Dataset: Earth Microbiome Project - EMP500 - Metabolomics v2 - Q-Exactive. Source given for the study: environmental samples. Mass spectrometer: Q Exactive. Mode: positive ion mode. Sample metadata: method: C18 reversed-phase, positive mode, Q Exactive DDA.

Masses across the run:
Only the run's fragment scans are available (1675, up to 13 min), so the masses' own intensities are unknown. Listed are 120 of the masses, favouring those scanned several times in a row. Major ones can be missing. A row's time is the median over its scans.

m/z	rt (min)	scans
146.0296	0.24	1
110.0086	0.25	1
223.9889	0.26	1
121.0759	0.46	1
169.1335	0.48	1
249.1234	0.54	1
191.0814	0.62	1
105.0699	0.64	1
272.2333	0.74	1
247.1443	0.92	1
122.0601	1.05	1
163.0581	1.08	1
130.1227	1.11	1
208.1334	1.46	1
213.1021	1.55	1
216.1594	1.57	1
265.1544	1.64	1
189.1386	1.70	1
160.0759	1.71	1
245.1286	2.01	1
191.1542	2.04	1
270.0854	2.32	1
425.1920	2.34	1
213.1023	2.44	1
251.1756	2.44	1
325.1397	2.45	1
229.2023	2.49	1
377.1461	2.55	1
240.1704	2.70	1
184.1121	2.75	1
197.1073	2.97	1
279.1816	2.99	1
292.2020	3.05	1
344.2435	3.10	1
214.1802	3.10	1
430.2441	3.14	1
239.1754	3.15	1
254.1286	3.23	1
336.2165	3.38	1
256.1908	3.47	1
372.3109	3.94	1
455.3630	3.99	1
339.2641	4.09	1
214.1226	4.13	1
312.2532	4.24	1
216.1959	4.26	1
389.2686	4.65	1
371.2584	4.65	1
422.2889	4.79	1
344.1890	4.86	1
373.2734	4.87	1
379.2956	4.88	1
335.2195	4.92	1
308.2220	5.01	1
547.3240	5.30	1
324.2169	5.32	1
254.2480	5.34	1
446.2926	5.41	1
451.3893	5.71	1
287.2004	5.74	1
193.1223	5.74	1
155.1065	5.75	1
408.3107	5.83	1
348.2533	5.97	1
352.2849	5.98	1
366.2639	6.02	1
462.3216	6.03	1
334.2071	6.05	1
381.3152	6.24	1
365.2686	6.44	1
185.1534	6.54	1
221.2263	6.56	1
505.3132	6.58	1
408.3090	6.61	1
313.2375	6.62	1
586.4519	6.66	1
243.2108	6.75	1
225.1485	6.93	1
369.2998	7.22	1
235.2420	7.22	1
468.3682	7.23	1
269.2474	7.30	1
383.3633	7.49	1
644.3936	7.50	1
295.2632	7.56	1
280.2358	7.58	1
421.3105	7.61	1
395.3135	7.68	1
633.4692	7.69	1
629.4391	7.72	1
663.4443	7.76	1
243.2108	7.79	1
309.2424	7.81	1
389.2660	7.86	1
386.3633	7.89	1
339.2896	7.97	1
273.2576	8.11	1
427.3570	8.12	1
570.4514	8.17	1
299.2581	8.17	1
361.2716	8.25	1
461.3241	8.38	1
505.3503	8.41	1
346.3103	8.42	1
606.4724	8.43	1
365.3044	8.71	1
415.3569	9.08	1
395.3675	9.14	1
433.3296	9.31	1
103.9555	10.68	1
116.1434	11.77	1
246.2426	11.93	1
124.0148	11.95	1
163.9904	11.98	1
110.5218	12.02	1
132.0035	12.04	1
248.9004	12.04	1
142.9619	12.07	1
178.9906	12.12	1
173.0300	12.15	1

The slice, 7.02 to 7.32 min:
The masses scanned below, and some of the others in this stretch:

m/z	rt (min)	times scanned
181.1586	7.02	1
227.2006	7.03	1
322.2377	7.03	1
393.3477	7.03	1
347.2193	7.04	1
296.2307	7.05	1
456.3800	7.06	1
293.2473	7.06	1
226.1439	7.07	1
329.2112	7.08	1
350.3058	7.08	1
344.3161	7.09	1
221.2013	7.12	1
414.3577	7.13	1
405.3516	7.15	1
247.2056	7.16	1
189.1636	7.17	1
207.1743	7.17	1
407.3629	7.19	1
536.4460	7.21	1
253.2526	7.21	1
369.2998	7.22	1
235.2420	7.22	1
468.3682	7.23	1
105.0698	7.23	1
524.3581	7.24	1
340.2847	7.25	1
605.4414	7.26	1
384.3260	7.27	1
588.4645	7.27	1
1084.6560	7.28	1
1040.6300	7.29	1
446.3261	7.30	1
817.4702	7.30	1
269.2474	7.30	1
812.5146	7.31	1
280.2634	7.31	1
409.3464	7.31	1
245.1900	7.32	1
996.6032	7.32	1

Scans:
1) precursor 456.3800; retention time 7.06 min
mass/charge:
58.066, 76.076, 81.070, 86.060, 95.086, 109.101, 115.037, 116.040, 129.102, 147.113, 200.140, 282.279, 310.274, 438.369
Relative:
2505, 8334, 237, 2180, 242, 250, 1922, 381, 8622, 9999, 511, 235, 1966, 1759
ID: Ion C25H50N3O4+; neutral C25H49N3O4, RDBE 3; structure open.
Fragment ions:
58.066: C3H8N+
76.076: C3H10NO+
86.060: C4H8NO+
129.102: C6H13N2O+
147.113: C6H15N2O2+
200.140: C9H18N3O2+
310.274: C19H36NO2+
438.369: C25H48N3O3+ (loss of H2O)

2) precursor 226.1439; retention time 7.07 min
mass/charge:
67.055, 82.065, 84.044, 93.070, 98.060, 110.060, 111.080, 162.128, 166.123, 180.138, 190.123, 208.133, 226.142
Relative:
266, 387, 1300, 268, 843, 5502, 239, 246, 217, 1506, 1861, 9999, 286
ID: Likely formula C12H19NO3 ([M+H]+, ion C12H20NO3+).
Fragment ions:
84.044: C4H6NO+
98.060: C5H8NO+
110.060: C6H8NO+
180.138: C11H18NO+ (loss of CH2O2)
190.123: C12H16NO+ (loss of 2 H2O)
208.133: C12H18NO2+ (loss of H2O)
226.142: precursor

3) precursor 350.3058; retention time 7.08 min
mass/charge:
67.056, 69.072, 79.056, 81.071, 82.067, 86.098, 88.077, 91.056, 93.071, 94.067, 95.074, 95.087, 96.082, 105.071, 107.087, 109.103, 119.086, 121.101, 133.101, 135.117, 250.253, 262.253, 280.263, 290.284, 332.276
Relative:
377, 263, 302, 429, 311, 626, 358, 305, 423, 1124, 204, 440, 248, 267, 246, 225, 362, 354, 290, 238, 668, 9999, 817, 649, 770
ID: Tentative formulas, best first: C22H40NO2+, score 0.25. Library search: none.

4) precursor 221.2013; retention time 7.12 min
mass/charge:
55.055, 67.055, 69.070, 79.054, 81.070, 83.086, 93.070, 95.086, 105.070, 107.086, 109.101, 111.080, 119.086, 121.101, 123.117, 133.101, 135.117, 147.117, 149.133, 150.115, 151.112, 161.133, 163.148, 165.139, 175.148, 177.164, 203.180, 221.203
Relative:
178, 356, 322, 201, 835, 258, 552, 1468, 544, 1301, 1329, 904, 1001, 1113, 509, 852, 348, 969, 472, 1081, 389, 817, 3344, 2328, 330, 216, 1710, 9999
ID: Best ion formula, uncertain: C14H25N2+.
Fragment ions:
55.055: C4H7+
67.055: C5H7+
69.070: C5H9+
79.054: C6H7+
81.070: C6H9+
83.086: C6H11+
93.070: C7H9+
95.086: C7H11+
105.070: C8H9+
107.086: C8H11+
109.101: C8H13+
119.086: C9H11+
123.117: C9H15+ (loss of C5H10N2)
133.101: C10H13+ (loss of C4H12N2)
135.117: C10H15+ (loss of C4H10N2)
147.117: C11H15+ (loss of C3H10N2)
149.133: C11H17+ (loss of C3H8N2)
150.115: C9H14N2+•
161.133: C12H17+ (loss of C2H8N2)
163.148: C12H19+ (loss of C2H6N2)
165.139: C10H17N2+ (loss of C4H8)
175.148: C13H19+ (loss of CH6N2)
177.164: C13H21+ (loss of CH4N2)
221.203: precursor

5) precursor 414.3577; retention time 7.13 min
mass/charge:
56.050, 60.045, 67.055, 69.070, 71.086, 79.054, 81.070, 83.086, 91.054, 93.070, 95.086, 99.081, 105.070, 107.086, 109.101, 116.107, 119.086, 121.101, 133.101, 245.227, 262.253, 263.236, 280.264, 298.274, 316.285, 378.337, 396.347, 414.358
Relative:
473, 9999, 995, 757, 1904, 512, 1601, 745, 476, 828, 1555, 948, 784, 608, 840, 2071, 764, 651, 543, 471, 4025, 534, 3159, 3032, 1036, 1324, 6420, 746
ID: The ion is C24H48NO4+.
Fragment ions:
56.050: C3H6N+
60.045: C2H6NO+
67.055: C5H7+
69.070: C5H9+
71.086: C5H11+
79.054: C6H7+
81.070: C6H9+
83.086: C6H11+
91.054: C7H7+
93.070: C7H9+
95.086: C7H11+
99.081: C6H11O+
105.070: C8H9+
107.086: C8H11+
109.101: C8H13+
116.107: C6H14NO+
119.086: C9H11+
133.101: C10H13+
280.264: C18H34NO+
298.274: C18H36NO2+
316.285: C18H38NO3+ (loss of C6H10O)
378.337: C24H44NO2+ (loss of 2 H2O)
396.347: C24H46NO3+ (loss of H2O)
414.358: precursor

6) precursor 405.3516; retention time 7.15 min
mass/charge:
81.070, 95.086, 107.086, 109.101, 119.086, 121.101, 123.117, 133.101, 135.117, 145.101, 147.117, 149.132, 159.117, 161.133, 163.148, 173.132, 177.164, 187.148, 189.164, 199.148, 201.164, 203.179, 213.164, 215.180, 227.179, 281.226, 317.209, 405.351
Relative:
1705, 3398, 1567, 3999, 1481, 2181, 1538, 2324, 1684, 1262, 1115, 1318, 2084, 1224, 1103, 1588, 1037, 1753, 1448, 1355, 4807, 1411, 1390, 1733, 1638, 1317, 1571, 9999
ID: The ion is C30H45+.
Fragment ions:
81.070: C6H9+
95.086: C7H11+
107.086: C8H11+
109.101: C8H13+
119.086: C9H11+
123.117: C9H15+
133.101: C10H13+
135.117: C10H15+
145.101: C11H13+
147.117: C11H15+
149.132: C11H17+
159.117: C12H15+
161.133: C12H17+
163.148: C12H19+
173.132: C13H17+
177.164: C13H21+
187.148: C14H19+
189.164: C14H21+
199.148: C15H19+
201.164: C15H21+
203.179: C15H23+
213.164: C16H21+
215.180: C16H23+
227.179: C17H23+
281.226: C21H29+
405.351: precursor

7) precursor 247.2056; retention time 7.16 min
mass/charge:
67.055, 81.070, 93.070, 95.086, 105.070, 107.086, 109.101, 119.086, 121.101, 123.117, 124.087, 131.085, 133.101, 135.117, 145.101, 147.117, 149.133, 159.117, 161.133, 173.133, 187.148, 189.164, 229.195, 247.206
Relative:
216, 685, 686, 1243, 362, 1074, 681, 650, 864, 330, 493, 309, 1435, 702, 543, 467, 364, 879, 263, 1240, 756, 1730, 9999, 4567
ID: The ion is C17H27O+.
Chance of each structure for C17H26O [M+H]+:
CC(=O)CC1(C)C2CC3(CC=C2C)C(C)CCC13 (0.13)
CCC=CCC=CCC=CCC=CCCC(C)=O (in silico) (0.03)
none of these (0.84)
Fragment ions:
81.070: C6H9+
93.070: C7H9+
95.086: C7H11+
107.086: C8H11+
109.101: C8H13+
119.086: C9H11+
133.101: C10H13+
135.117: C10H15+
145.101: C11H13+
147.117: C11H15+
159.117: C12H15+ (loss of C5H12O)
173.133: C13H17+ (loss of C4H10O)
187.148: C14H19+ (loss of C3H8O)
189.164: C14H21+ (loss of C3H6O)
229.195: C17H25+ (loss of H2O)
247.206: precursor

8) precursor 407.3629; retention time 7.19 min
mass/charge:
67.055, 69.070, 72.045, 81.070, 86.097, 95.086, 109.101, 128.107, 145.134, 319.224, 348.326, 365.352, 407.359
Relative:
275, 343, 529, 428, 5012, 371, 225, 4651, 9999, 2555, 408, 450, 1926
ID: Likely formula C25H46N2O2 ([M+H]+, ion C25H47N2O2+). Class: Carboximidic acids and derivatives.
Fragment ions:
72.045: C3H6NO+
81.070: C6H9+
86.097: C5H12N+
128.107: C7H14NO+
145.134: C7H17N2O+
348.326: C23H42NO+ (loss of C2H5NO)
365.352: C23H45N2O+ (loss of C2H2O)
407.359: precursor

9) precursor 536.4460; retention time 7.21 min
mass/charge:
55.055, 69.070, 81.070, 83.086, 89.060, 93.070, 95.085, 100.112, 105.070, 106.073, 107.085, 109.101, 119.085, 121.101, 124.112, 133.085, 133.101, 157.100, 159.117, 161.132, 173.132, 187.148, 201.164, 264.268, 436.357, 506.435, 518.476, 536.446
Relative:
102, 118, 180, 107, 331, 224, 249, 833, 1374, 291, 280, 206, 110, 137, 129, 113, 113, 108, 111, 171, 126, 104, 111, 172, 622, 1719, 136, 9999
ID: Best ion formula, uncertain: C36H58NO2+.
Fragment ions:
55.055: C4H7+
69.070: C5H9+
81.070: C6H9+
83.086: C6H11+
93.070: C7H9+
95.085: C7H11+
100.112: C6H14N+
105.070: C8H9+
107.085: C8H11+
109.101: C8H13+
119.085: C9H11+
124.112: C8H14N+
133.101: C10H13+
157.100: C12H13+
159.117: C12H15+
161.132: C12H17+
173.132: C13H17+
187.148: C14H19+
201.164: C15H21+
264.268: C18H34N+
436.357: C30H46NO+
506.435: C35H56NO+ (loss of CH2O)
536.446: precursor

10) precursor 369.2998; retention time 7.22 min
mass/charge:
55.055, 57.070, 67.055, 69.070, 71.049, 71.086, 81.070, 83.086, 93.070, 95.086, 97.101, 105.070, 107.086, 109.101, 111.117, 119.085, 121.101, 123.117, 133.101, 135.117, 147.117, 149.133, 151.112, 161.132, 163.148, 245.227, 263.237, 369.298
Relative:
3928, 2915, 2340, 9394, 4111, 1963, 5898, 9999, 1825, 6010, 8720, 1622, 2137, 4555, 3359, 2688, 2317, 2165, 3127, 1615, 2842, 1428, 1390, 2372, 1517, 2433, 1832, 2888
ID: The ion is C22H41O4+.
Fragment ions:
55.055: C4H7+
57.070: C4H9+
67.055: C5H7+
69.070: C5H9+
71.049: C4H7O+
71.086: C5H11+
81.070: C6H9+
83.086: C6H11+
93.070: C7H9+
95.086: C7H11+
97.101: C7H13+
105.070: C8H9+
107.086: C8H11+
109.101: C8H13+
111.117: C8H15+
119.085: C9H11+
123.117: C9H15+
133.101: C10H13+
135.117: C10H15+
147.117: C11H15+
149.133: C11H17+
151.112: C10H15O+
161.132: C12H17+
163.148: C12H19+
263.237: C18H31O+
369.298: precursor

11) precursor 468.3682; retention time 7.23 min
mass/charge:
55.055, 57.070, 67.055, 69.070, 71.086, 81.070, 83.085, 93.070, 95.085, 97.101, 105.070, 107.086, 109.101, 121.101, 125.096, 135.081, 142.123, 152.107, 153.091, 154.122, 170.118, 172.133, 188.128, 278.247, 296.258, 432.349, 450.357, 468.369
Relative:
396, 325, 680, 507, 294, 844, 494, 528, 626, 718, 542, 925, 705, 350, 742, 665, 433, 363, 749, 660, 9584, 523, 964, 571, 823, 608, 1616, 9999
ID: Best ion formula, uncertain: C27H50NO5+.
Fragment ions:
55.055: C4H7+
67.055: C5H7+
69.070: C5H9+
81.070: C6H9+
83.085: C6H11+
93.070: C7H9+
95.085: C7H11+
97.101: C7H13+
105.070: C8H9+
107.086: C8H11+
109.101: C8H13+
125.096: C8H13O+
135.081: C9H11O+
142.123: C8H16NO+
153.091: C9H13O2+
154.122: C9H16NO+
170.118: C9H16NO2+
172.133: C9H18NO2+
188.128: C9H18NO3+
296.258: C18H34NO2+
450.357: C27H48NO4+ (loss of H2O)
468.369: precursor

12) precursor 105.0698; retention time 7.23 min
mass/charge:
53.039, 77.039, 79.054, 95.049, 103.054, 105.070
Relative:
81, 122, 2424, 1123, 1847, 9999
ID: The ion is C8H9+.

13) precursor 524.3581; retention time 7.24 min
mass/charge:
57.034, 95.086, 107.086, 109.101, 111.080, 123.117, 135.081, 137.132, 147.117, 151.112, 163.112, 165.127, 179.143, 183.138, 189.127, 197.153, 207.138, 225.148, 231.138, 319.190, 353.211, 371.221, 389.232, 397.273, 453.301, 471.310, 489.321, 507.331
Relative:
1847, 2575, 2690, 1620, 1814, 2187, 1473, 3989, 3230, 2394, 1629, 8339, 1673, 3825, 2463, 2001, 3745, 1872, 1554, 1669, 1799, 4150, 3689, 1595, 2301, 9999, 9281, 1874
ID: Best ion formula, uncertain: C29H50NO7+.
Fragment ions:
57.034: C3H5O+
95.086: C7H11+
107.086: C8H11+
109.101: C8H13+
111.080: C7H11O+
123.117: C9H15+
135.081: C9H11O+
137.132: C10H17+
147.117: C11H15+
151.112: C10H15O+
163.112: C11H15O+
165.127: C11H17O+
179.143: C12H19O+
183.138: C11H19O2+
189.127: C13H17O+
197.153: C12H21O2+
207.138: C13H19O2+
225.148: C13H21O3+
231.138: C15H19O2+
319.190: C19H27O4+
397.273: C26H37O3+
453.301: C29H41O4+
471.310: C29H43O5+ (loss of 2 H2O + NH3)
489.321: C29H45O6+ (loss of H2O + NH3)
507.331: C29H47O7+ (loss of NH3)

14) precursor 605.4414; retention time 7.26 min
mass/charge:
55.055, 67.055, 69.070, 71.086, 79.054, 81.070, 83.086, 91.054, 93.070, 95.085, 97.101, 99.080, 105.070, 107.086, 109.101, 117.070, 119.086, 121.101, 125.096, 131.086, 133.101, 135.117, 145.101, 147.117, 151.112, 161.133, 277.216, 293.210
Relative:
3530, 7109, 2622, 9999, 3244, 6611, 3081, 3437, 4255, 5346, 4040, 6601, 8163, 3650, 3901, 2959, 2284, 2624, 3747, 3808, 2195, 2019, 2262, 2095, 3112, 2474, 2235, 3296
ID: The ion is C36H61O7+.
Fragment ions:
55.055: C4H7+
67.055: C5H7+
69.070: C5H9+
71.086: C5H11+
79.054: C6H7+
81.070: C6H9+
83.086: C6H11+
91.054: C7H7+
93.070: C7H9+
95.085: C7H11+
97.101: C7H13+
99.080: C6H11O+
105.070: C8H9+
107.086: C8H11+
109.101: C8H13+
117.070: C9H9+
119.086: C9H11+
125.096: C8H13O+
131.086: C10H11+
133.101: C10H13+
135.117: C10H15+
145.101: C11H13+
147.117: C11H15+
151.112: C10H15O+
161.133: C12H17+
277.216: C18H29O2+
293.210: C18H29O3+

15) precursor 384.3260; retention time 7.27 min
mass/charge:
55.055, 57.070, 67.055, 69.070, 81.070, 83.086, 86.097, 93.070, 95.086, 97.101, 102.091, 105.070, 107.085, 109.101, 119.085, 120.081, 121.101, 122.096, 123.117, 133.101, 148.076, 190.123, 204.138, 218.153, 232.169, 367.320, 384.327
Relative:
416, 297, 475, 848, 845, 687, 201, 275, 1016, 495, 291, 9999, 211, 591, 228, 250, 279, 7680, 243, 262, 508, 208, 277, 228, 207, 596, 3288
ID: Likely formula C26H41NO ([M+H]+, ion C26H42NO+).
Fragment ions:
55.055: C4H7+
67.055: C5H7+
69.070: C5H9+
81.070: C6H9+
83.086: C6H11+
95.086: C7H11+
97.101: C7H13+
105.070: C8H9+
109.101: C8H13+
122.096: C8H12N+
148.076: C9H10NO+
384.327: precursor

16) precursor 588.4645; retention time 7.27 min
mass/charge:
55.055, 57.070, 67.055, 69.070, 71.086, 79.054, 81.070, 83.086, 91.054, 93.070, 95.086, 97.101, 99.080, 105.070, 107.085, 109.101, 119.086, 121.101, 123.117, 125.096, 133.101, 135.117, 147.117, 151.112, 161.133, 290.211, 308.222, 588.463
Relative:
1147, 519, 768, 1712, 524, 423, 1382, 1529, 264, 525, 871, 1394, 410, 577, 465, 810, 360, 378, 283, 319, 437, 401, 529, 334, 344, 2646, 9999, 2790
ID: By mass alone: 147.117 C11H15+, 109.101 C8H13+, 105.070 C8H9+, 97.101 C7H13+, 95.086 C7H11+, 93.070 C7H9+, 83.086 C6H11+, 81.070 C6H9+, 71.086 C5H11+, 69.070 C5H9+, 67.055 C5H7+, 57.070 C4H9+. Tentative formulas, best first: C33H66NO5S+, score 0.11. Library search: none.

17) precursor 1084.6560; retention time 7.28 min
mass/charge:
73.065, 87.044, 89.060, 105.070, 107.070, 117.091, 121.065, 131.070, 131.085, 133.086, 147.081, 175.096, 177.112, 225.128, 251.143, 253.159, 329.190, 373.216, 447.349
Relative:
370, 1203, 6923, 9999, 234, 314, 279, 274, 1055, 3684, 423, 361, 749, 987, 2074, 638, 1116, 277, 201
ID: By mass alone: 133.086 C6H13O3+, 131.085 C10H11+, 105.070 C8H9+, 89.060 C4H9O2+, 87.044 C4H7O2+. Often a marker: 133.086 (polyethylene glycol unit), 89.060 (polyethylene glycol unit); isomers are possible. No confident formula. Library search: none.

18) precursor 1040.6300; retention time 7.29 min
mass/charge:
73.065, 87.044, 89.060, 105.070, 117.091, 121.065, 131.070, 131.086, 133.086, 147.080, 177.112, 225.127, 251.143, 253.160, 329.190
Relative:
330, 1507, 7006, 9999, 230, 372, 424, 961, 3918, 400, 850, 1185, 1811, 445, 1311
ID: By mass alone: 133.086 C6H13O3+, 131.086 C10H11+, 105.070 C8H9+, 89.060 C4H9O2+, 87.044 C4H7O2+. Often a marker: 133.086 (polyethylene glycol unit), 89.060 (polyethylene glycol unit); isomers are possible. No confident formula. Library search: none.

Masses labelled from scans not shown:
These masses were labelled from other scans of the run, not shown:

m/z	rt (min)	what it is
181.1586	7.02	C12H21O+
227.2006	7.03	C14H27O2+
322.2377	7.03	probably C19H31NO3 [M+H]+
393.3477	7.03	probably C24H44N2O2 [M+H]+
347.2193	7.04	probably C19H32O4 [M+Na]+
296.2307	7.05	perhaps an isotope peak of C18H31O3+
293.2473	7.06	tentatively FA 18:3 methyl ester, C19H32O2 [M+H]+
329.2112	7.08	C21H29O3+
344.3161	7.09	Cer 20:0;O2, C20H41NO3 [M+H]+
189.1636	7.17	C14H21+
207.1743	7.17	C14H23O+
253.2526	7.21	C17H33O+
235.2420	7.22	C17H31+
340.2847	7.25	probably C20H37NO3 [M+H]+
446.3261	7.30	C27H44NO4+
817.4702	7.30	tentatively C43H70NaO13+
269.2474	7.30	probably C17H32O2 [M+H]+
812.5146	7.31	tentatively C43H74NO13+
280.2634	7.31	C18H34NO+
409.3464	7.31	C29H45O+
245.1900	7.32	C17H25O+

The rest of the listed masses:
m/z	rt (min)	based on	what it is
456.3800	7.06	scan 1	C25H50N3O4+
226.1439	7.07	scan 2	probably C12H19NO3 [M+H]+
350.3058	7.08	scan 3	no label
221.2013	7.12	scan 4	tentatively C14H25N2+
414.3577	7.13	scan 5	C24H48NO4+
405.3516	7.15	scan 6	C30H45+
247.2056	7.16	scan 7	C17H27O+
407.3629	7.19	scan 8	probably C25H46N2O2 [M+H]+
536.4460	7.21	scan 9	tentatively C36H58NO2+
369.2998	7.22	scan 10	C22H41O4+
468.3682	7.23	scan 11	tentatively C27H50NO5+
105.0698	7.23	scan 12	probably C8H9+
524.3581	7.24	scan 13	tentatively C29H50NO7+
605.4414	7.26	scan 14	C36H61O7+
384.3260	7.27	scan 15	probably C26H41NO [M+H]+
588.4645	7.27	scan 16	no label
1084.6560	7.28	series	probably a PEG-type polymer or detergent, one of a series with steps of C2H4O
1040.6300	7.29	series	probably a PEG-type polymer or detergent, one of a series with steps of C2H4O
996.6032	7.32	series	probably a PEG-type polymer or detergent, one of a series with steps of C2H4O